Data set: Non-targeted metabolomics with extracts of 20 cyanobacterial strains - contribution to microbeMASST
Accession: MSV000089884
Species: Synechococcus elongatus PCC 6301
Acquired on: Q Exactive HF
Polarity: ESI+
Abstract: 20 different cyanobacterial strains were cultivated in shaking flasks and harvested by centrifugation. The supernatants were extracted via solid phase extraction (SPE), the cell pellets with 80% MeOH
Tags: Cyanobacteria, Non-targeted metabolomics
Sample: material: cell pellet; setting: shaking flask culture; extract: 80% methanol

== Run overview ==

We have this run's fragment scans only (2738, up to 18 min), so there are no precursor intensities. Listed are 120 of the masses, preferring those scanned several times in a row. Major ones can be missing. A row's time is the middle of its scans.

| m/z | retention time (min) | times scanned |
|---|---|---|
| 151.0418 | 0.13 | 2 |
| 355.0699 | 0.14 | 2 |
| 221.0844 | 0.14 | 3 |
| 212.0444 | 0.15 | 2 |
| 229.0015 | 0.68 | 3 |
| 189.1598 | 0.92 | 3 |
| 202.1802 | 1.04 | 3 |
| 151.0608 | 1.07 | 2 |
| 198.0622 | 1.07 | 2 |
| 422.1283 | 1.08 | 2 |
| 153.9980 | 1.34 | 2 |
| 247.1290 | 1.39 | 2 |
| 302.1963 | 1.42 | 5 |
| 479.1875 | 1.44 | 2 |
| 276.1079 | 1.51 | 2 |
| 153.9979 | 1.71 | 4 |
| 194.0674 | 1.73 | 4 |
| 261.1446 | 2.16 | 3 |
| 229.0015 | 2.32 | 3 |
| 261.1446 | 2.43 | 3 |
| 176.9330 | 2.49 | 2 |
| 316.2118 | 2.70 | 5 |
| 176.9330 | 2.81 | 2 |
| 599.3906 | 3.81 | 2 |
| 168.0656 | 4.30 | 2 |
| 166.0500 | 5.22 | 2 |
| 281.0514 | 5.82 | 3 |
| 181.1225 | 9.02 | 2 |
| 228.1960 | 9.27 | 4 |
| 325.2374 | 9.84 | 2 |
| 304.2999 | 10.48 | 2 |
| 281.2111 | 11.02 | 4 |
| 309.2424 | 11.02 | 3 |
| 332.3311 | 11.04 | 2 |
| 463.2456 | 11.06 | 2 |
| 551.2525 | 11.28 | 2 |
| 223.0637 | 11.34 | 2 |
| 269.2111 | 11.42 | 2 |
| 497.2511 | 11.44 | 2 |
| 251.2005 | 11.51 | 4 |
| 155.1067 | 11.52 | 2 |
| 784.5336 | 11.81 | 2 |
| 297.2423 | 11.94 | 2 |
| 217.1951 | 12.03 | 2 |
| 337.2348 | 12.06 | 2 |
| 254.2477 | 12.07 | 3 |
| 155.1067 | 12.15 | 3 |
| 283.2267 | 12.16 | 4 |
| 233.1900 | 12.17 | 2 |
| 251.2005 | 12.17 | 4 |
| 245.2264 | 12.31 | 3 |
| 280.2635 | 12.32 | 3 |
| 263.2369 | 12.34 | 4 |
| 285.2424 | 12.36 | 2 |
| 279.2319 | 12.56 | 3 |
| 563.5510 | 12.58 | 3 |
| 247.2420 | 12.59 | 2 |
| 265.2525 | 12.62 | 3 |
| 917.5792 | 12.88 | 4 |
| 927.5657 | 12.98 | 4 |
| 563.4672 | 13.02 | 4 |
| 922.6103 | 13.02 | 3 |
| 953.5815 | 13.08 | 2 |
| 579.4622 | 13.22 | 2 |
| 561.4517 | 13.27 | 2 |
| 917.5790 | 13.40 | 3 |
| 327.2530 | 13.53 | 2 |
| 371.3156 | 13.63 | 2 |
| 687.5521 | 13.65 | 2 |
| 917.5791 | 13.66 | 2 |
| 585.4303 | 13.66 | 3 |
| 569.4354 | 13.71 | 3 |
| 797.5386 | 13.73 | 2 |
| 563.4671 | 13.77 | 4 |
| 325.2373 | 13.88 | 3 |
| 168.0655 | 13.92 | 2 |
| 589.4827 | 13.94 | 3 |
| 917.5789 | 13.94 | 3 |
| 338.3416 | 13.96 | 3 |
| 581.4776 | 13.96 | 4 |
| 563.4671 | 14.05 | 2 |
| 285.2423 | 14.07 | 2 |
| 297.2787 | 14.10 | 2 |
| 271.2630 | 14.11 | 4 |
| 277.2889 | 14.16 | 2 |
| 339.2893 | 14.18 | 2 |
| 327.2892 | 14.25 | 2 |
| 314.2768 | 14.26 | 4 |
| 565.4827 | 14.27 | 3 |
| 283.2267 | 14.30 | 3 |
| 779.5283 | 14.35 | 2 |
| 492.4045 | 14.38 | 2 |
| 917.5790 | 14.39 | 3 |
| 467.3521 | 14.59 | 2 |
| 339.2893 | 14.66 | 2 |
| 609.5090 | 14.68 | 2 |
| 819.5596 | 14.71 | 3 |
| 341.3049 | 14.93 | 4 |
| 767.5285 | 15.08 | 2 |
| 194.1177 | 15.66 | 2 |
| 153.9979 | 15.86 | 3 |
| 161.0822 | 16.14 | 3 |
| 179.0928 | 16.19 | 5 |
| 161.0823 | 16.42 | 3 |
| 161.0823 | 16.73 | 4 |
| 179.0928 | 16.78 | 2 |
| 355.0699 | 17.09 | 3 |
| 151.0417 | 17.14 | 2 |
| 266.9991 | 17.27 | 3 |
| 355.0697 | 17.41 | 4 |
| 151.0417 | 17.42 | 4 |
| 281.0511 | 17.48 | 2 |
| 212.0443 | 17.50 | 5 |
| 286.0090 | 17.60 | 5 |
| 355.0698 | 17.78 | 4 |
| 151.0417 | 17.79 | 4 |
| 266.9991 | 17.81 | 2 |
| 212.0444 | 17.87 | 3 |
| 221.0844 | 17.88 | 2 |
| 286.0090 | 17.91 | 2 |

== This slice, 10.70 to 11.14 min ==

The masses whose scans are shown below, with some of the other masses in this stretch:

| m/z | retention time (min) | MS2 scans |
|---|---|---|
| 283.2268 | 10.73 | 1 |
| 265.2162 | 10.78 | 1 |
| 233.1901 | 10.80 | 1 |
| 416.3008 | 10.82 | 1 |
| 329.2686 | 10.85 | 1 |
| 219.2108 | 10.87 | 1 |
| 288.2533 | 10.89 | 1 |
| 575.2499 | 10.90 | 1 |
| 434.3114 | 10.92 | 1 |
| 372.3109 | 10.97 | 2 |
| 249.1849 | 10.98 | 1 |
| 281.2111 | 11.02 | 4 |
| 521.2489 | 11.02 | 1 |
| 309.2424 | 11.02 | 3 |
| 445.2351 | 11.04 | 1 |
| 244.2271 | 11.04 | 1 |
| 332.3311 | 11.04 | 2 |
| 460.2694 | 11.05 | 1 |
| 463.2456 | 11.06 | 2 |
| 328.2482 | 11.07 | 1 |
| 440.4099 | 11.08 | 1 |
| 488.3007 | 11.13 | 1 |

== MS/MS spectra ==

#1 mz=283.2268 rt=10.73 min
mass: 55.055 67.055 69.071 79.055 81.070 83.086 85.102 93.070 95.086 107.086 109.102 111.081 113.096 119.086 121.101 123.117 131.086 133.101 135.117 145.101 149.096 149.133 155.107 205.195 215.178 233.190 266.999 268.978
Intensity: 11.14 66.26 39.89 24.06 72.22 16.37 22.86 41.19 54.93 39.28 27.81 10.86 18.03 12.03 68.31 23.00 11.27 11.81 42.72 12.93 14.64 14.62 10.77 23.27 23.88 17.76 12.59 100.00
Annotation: Ion formula C17H31O3+; adduct and structure open.
Fragment ions:
- m/z 233.190 C16H25O+
- m/z 205.195 C15H25+
- m/z 155.107 C9H15O2+
- m/z 149.133 C11H17+
- m/z 149.096 C10H13O+
- m/z 145.101 C11H13+
- m/z 135.117 C10H15+
- m/z 133.101 C10H13+
- m/z 131.086 C10H11+
- m/z 123.117 C9H15+
- m/z 121.101 C9H13+
- m/z 119.086 C9H11+
- m/z 113.096 C7H13O+
- m/z 111.081 C7H11O+
- m/z 109.102 C8H13+
- m/z 107.086 C8H11+
- m/z 95.086 C7H11+
- m/z 93.070 C7H9+
- m/z 85.102 C6H13+
- m/z 83.086 C6H11+
- m/z 81.070 C6H9+
- m/z 79.055 C6H7+
- m/z 69.071 C5H9+
- m/z 67.055 C5H7+
- m/z 55.055 C4H7+

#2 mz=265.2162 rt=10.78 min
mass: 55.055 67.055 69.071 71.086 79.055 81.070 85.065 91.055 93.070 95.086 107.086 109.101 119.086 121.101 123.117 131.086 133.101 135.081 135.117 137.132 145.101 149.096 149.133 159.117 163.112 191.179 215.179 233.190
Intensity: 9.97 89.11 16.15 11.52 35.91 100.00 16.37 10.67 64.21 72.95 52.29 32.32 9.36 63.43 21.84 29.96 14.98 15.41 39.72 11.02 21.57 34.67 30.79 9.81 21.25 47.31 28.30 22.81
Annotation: Ion formula C17H29O2+; adduct and structure open. Class: Fatty Acyls.
Fragment ions:
- m/z 191.179 C14H23+
- m/z 163.112 C11H15O+
- m/z 149.133 C11H17+
- m/z 149.096 C10H13O+
- m/z 145.101 C11H13+
- m/z 137.132 C10H17+
- m/z 135.117 C10H15+
- m/z 135.081 C9H11O+
- m/z 133.101 C10H13+
- m/z 131.086 C10H11+
- m/z 123.117 C9H15+
- m/z 121.101 C9H13+
- m/z 119.086 C9H11+
- m/z 109.101 C8H13+
- m/z 107.086 C8H11+
- m/z 95.086 C7H11+
- m/z 93.070 C7H9+
- m/z 91.055 C7H7+
- m/z 85.065 C5H9O+
- m/z 81.070 C6H9+
- m/z 79.055 C6H7+
- m/z 71.086 C5H11+
- m/z 69.071 C5H9+
- m/z 67.055 C5H7+
- m/z 55.055 C4H7+

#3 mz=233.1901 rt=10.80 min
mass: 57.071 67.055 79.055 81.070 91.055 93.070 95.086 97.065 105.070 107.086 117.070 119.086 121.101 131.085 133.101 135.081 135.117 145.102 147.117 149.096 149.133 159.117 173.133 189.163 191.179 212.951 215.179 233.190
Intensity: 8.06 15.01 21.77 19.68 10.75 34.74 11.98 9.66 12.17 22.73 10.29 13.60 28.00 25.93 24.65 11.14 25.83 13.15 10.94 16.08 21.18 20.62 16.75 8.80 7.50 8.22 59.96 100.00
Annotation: Ion formula C16H25O+; adduct and structure open.
Fragment ions:
- m/z 233.190 C16H25O+ precursor
- m/z 215.179 C16H23+
- m/z 173.133 C13H17+
- m/z 159.117 C12H15+
- m/z 149.133 C11H17+
- m/z 149.096 C10H13O+
- m/z 147.117 C11H15+
- m/z 145.102 C11H13+
- m/z 135.117 C10H15+
- m/z 135.081 C9H11O+
- m/z 133.101 C10H13+
- m/z 121.101 C9H13+
- m/z 119.086 C9H11+
- m/z 117.070 C9H9+
- m/z 107.086 C8H11+
- m/z 105.070 C8H9+
- m/z 97.065 C6H9O+
- m/z 95.086 C7H11+
- m/z 93.070 C7H9+
- m/z 91.055 C7H7+
- m/z 81.070 C6H9+
- m/z 79.055 C6H7+
- m/z 67.055 C5H7+
- m/z 57.071 C4H9+

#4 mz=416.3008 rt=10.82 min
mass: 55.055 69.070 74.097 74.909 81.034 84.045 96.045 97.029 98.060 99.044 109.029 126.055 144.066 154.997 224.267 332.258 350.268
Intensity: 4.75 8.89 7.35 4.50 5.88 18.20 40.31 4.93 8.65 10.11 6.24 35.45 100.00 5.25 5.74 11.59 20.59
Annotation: Tentative composition C22H42NO6+.
Fragment ions:
- m/z 144.066 C6H10NO3+
- m/z 126.055 C6H8NO2+
- m/z 109.029 C6H5O2+
- m/z 99.044 C5H7O2+
- m/z 98.060 C5H8NO+
- m/z 97.029 C5H5O2+
- m/z 96.045 C5H6NO+
- m/z 84.045 C4H6NO+
- m/z 81.034 C5H5O+
- m/z 74.097 C4H12N+
- m/z 69.070 C5H9+
- m/z 55.055 C4H7+

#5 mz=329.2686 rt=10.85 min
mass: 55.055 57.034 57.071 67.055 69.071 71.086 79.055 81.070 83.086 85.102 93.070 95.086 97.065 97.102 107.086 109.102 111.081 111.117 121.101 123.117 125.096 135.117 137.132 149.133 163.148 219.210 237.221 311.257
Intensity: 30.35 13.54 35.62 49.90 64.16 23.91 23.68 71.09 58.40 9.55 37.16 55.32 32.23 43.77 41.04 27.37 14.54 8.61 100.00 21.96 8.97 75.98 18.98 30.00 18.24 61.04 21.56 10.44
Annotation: Lipid MG 16:1 (C19H36O4, [M+H]+); chains and positions are not fixed.
Fragment ions:
- m/z 237.221 C16H29O+
- m/z 219.210 C16H27+
- m/z 163.148 C12H19+
- m/z 149.133 C11H17+
- m/z 137.132 C10H17+
- m/z 135.117 C10H15+
- m/z 125.096 C8H13O+
- m/z 123.117 C9H15+
- m/z 121.101 C9H13+
- m/z 111.117 C8H15+
- m/z 111.081 C7H11O+
- m/z 109.102 C8H13+
- m/z 107.086 C8H11+
- m/z 97.102 C7H13+
- m/z 97.065 C6H9O+
- m/z 95.086 C7H11+
- m/z 93.070 C7H9+
- m/z 85.102 C6H13+
- m/z 83.086 C6H11+
- m/z 81.070 C6H9+
- m/z 79.055 C6H7+
- m/z 71.086 C5H11+
- m/z 69.071 C5H9+
- m/z 67.055 C5H7+
- m/z 57.071 C4H9+
- m/z 57.034 C3H5O+
- m/z 55.055 C4H7+

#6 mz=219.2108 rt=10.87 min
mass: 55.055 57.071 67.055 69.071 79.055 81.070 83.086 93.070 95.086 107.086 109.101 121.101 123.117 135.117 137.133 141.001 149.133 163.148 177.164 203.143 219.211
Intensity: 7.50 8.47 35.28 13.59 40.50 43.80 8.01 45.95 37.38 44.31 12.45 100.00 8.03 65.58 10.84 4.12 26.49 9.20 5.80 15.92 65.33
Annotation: Ion formula C16H27+; adduct and structure open.
Fragment ions:
- m/z 219.211 C16H27+ precursor
- m/z 177.164 C13H21+
- m/z 163.148 C12H19+
- m/z 149.133 C11H17+
- m/z 137.133 C10H17+
- m/z 135.117 C10H15+
- m/z 123.117 C9H15+
- m/z 121.101 C9H13+
- m/z 109.101 C8H13+
- m/z 107.086 C8H11+
- m/z 95.086 C7H11+
- m/z 93.070 C7H9+
- m/z 83.086 C6H11+
- m/z 81.070 C6H9+
- m/z 79.055 C6H7+
- m/z 69.071 C5H9+
- m/z 67.055 C5H7+
- m/z 57.071 C4H9+
- m/z 55.055 C4H7+

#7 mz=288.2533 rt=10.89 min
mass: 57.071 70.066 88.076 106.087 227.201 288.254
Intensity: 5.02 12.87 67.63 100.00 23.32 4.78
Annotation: Lauryl diethanolamide, C16H33NO3, [M+H]+, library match (level 2). SMILES CCCCCCCCCCCC(=O)N(CCO)CCO Branching and double-bond position are not determined by this spectrum.
Fragment ions:
- m/z 288.254 C16H34NO3+ precursor
- m/z 227.201 C14H27O2+
- m/z 106.087 C4H12NO2+
- m/z 88.076 C4H10NO+
- m/z 70.066 C4H8N+
- m/z 57.071 C4H9+

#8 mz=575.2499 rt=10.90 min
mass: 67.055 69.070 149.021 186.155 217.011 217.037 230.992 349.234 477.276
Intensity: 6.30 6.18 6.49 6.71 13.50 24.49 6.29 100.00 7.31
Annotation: Fragments with one fitting formula: 69.070 C5H9+, 67.055 C5H7+. No confident formula. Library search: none.

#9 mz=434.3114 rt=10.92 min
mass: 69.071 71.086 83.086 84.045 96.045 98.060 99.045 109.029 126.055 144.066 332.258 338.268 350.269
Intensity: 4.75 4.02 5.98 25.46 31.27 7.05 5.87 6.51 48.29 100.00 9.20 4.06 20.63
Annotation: C22H44NO7+; most likely C22H43NO7 as [M+H]+. No structure assigned. Class: Organooxygen compounds.
Candidates for C22H43NO7 [M+H]+, with the chance of each:
- CCCCCCCCCCCCCC(O)CC(=O)NC1C(O)OC(CO)C(O)C1O (in silico): 0.08
- CCCCCCCCCCCCCC(O)CC(=O)NC(C=O)C(O)C(O)C(O)CO (in silico): 0.07
- not listed: 0.85
Fragment ions:
- m/z 144.066 C6H10NO3+
- m/z 126.055 C6H8NO2+
- m/z 109.029 C6H5O2+
- m/z 99.045 C5H7O2+
- m/z 98.060 C5H8NO+
- m/z 96.045 C5H6NO+
- m/z 84.045 C4H6NO+
- m/z 83.086 C6H11+
- m/z 71.086 C5H11+
- m/z 69.071 C5H9+

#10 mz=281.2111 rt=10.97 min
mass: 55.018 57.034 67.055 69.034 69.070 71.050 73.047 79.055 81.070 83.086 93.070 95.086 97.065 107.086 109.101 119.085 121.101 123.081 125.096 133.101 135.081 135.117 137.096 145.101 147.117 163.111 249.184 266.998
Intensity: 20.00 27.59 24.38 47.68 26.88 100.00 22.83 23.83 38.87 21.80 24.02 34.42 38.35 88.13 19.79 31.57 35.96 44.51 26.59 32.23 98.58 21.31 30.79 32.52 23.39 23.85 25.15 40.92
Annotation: Ion formula C17H29O3+; adduct and structure open.
Fragment ions:
- m/z 163.111 C11H15O+
- m/z 147.117 C11H15+
- m/z 145.101 C11H13+
- m/z 137.096 C9H13O+
- m/z 135.117 C10H15+
- m/z 135.081 C9H11O+
- m/z 133.101 C10H13+
- m/z 125.096 C8H13O+
- m/z 123.081 C8H11O+
- m/z 121.101 C9H13+
- m/z 119.085 C9H11+
- m/z 109.101 C8H13+
- m/z 107.086 C8H11+
- m/z 97.065 C6H9O+
- m/z 95.086 C7H11+
- m/z 93.070 C7H9+
- m/z 83.086 C6H11+
- m/z 81.070 C6H9+
- m/z 79.055 C6H7+
- m/z 71.050 C4H7O+
- m/z 69.070 C5H9+
- m/z 69.034 C4H5O+
- m/z 67.055 C5H7+
- m/z 57.034 C3H5O+
- m/z 55.018 C3H3O+

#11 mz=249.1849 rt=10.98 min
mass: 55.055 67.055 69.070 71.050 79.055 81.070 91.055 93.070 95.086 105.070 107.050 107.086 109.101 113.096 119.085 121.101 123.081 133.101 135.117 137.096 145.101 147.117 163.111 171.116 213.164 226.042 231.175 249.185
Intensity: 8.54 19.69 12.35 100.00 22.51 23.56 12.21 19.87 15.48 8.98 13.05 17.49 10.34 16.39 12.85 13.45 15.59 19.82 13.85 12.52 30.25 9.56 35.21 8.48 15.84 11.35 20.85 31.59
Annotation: Ion formula C16H25O2+; adduct and structure open.
Fragment ions:
- m/z 249.185 C16H25O2+ precursor
- m/z 231.175 C16H23O+
- m/z 213.164 C16H21+
- m/z 163.111 C11H15O+
- m/z 147.117 C11H15+
- m/z 145.101 C11H13+
- m/z 137.096 C9H13O+
- m/z 135.117 C10H15+
- m/z 133.101 C10H13+
- m/z 123.081 C8H11O+
- m/z 121.101 C9H13+
- m/z 119.085 C9H11+
- m/z 113.096 C7H13O+
- m/z 109.101 C8H13+
- m/z 107.086 C8H11+
- m/z 107.050 C7H7O+
- m/z 105.070 C8H9+
- m/z 95.086 C7H11+
- m/z 93.070 C7H9+
- m/z 91.055 C7H7+
- m/z 81.070 C6H9+
- m/z 79.055 C6H7+
- m/z 71.050 C4H7O+
- m/z 69.070 C5H9+
- m/z 67.055 C5H7+
- m/z 55.055 C4H7+

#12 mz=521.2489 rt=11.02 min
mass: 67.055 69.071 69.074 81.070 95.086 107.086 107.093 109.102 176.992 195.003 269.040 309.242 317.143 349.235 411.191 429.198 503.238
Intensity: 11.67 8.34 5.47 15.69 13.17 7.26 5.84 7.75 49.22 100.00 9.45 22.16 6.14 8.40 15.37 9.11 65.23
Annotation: Tentative composition C22H43NaO10P+.
Fragment ions:
- m/z 195.003 C3H9NaO6P+
- m/z 176.992 C3H7NaO5P+
- m/z 109.102 C8H13+
- m/z 107.086 C8H11+
- m/z 95.086 C7H11+
- m/z 81.070 C6H9+
- m/z 69.071 C5H9+
- m/z 67.055 C5H7+

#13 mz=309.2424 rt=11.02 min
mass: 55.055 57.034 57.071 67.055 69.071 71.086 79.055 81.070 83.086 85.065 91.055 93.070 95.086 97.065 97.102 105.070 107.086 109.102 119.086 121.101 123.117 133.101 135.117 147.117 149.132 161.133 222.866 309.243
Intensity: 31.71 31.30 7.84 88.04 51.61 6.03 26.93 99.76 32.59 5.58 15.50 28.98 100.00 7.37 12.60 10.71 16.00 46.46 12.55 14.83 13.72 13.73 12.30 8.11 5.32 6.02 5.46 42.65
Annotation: A weak lead: MG 16:2, C19H34O4, [M+H-H2O]+.
Fragment ions:
- m/z 309.243 C19H33O3+ precursor
- m/z 161.133 C12H17+
- m/z 149.132 C11H17+
- m/z 147.117 C11H15+
- m/z 135.117 C10H15+
- m/z 133.101 C10H13+
- m/z 123.117 C9H15+
- m/z 121.101 C9H13+
- m/z 119.086 C9H11+
- m/z 109.102 C8H13+
- m/z 107.086 C8H11+
- m/z 105.070 C8H9+
- m/z 97.102 C7H13+
- m/z 97.065 C6H9O+
- m/z 95.086 C7H11+
- m/z 93.070 C7H9+
- m/z 91.055 C7H7+
- m/z 85.065 C5H9O+
- m/z 83.086 C6H11+
- m/z 81.070 C6H9+
- m/z 79.055 C6H7+
- m/z 71.086 C5H11+
- m/z 69.071 C5H9+
- m/z 67.055 C5H7+
- m/z 57.071 C4H9+
- m/z 57.034 C3H5O+
- m/z 55.055 C4H7+

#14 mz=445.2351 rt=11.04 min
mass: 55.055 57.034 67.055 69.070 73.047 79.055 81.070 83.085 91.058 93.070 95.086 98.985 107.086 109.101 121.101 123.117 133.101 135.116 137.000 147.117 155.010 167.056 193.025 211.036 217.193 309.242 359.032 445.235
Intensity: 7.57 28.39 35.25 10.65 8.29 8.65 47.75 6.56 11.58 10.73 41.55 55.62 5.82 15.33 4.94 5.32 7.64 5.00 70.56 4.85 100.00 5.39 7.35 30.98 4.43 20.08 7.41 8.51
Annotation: Fragments with one fitting formula: 133.101 C10H13+, 123.117 C9H15+, 109.101 C8H13+, 107.086 C8H11+, 95.086 C7H11+, 93.070 C7H9+, 83.085 C6H11+, 81.070 C6H9+, 79.055 C6H7+, 69.070 C5H9+, 67.055 C5H7+, 57.034 C3H5O+. No confident formula. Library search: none.

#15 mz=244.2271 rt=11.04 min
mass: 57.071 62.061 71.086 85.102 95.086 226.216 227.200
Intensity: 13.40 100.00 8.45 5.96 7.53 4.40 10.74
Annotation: [M+H]+, C14H29NO2, C(C)CCCCCCCCCC(=O)NCCO, N-lauroylethanolamine [level 2] Chain isomers are possible.
Fragment ions:
- m/z 227.200 C14H27O2+
- m/z 95.086 C7H11+
- m/z 71.086 C5H11+
- m/z 62.061 C2H8NO+
- m/z 57.071 C4H9+

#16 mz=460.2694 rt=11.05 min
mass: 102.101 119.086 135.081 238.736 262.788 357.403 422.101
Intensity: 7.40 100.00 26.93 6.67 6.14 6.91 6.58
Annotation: Tentative composition C26H38NO6+.
Fragment ions:
- m/z 135.081 C9H11O+
- m/z 119.086 C9H11+

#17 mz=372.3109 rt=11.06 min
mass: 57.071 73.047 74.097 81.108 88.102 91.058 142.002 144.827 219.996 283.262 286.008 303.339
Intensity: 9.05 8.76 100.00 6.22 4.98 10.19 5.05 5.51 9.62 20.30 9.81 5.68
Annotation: Fragments with one fitting formula: 74.097 C4H12N+. Candidate ion formulas, none certain: C21H42NO4+ 0.14. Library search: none.

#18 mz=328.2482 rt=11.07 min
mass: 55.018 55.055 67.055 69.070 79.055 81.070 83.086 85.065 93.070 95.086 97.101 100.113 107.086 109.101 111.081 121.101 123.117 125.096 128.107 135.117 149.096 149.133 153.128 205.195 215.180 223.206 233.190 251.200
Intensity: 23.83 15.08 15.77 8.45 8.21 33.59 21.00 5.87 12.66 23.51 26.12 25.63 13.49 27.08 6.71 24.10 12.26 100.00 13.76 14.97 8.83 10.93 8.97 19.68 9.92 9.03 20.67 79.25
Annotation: Ion formula C18H34NO4+; adduct and structure open.
Fragment ions:
- m/z 223.206 C15H27O+
- m/z 215.180 C16H23+
- m/z 205.195 C15H25+
- m/z 153.128 C10H17O+
- m/z 149.133 C11H17+
- m/z 149.096 C10H13O+
- m/z 135.117 C10H15+
- m/z 125.096 C8H13O+
- m/z 123.117 C9H15+
- m/z 121.101 C9H13+
- m/z 111.081 C7H11O+
- m/z 109.101 C8H13+
- m/z 107.086 C8H11+
- m/z 97.101 C7H13+
- m/z 95.086 C7H11+
- m/z 93.070 C7H9+
- m/z 85.065 C5H9O+
- m/z 83.086 C6H11+
- m/z 81.070 C6H9+
- m/z 79.055 C6H7+
- m/z 69.070 C5H9+
- m/z 67.055 C5H7+
- m/z 55.055 C4H7+
- m/z 55.018 C3H3O+

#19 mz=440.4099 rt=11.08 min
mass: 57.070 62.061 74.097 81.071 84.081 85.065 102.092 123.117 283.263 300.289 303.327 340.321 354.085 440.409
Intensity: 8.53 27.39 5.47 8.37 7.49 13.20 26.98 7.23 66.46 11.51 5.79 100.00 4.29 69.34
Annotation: C27H54NO3+; most likely C27H53NO3 as [M+H]+. No structure assigned.

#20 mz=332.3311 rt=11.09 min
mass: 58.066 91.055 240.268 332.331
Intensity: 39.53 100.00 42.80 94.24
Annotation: [M]+ of C23H42N: Benzyl-dimethyl-tetradecylammonium, CCCCCCCCCCCCCC[N+](C)(C)Cc1ccccc1, or an isomer much like it. Class: Benzene and substituted derivatives.
Fragment ions:
- m/z 332.331 C23H42N+ precursor
- m/z 240.268 C16H34N+
- m/z 91.055 C7H7+
- m/z 58.066 C3H8N+

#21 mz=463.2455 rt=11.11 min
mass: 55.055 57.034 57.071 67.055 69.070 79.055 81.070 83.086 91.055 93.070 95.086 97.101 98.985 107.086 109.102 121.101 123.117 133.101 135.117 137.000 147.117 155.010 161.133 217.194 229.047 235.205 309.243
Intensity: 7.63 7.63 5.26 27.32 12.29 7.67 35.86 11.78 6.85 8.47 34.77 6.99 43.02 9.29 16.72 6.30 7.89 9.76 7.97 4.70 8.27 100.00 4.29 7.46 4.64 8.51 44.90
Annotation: Tentative composition C22H40O8P+.
Fragment ions:
- m/z 309.243 C19H33O3+
- m/z 229.047 C6H14O7P+
- m/z 161.133 C12H17+
- m/z 155.010 C3H8O5P+
- m/z 147.117 C11H15+
- m/z 137.000 C3H6O4P+
- m/z 135.117 C10H15+
- m/z 133.101 C10H13+
- m/z 123.117 C9H15+
- m/z 121.101 C9H13+
- m/z 109.102 C8H13+
- m/z 107.086 C8H11+
- m/z 98.985 H4O4P+
- m/z 97.101 C7H13+
- m/z 95.086 C7H11+
- m/z 93.070 C7H9+
- m/z 91.055 C7H7+
- m/z 83.086 C6H11+
- m/z 81.070 C6H9+
- m/z 79.055 C6H7+
- m/z 69.070 C5H9+
- m/z 67.055 C5H7+
- m/z 57.071 C4H9+
- m/z 57.034 C3H5O+
- m/z 55.055 C4H7+

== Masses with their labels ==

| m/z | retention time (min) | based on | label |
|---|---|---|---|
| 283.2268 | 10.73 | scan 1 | C17H31O3+ |
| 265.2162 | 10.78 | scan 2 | C17H29O2+ |
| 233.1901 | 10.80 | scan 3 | C16H25O+ |
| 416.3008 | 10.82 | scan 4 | tentatively C22H42NO6+ |
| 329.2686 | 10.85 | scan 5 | MG 16:1, C19H36O4 [M+H]+ |
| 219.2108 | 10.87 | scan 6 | C16H27+ |
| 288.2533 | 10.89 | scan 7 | putatively Lauryl diethanolamide or an isomer, C16H33NO3 [M+H]+, usually a lab contaminant |
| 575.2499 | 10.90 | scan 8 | unknown |
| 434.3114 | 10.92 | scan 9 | probably C22H43NO7 [M+H]+ |
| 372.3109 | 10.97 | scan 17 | unknown |
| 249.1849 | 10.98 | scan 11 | C16H25O2+ |
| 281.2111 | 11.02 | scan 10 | C17H29O3+ |
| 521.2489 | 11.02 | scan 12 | tentatively C22H43NaO10P+ |
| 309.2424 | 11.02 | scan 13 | tentatively MG 16:2, C19H34O4 [M+H-H2O]+ |
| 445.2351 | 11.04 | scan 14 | unknown |
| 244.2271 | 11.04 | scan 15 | putatively N-lauroylethanolamine or an isomer, C14H29NO2 [M+H]+ |
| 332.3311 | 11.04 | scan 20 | Benzyl-dimethyl-tetradecylammonium or an isomer, C23H42N [M]+, usually a lab contaminant |
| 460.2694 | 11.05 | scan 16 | tentatively C26H38NO6+ |
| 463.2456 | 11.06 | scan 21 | tentatively C22H40O8P+ |
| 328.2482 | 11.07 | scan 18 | C18H34NO4+ |
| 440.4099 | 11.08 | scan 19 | probably C27H53NO3 [M+H]+ |
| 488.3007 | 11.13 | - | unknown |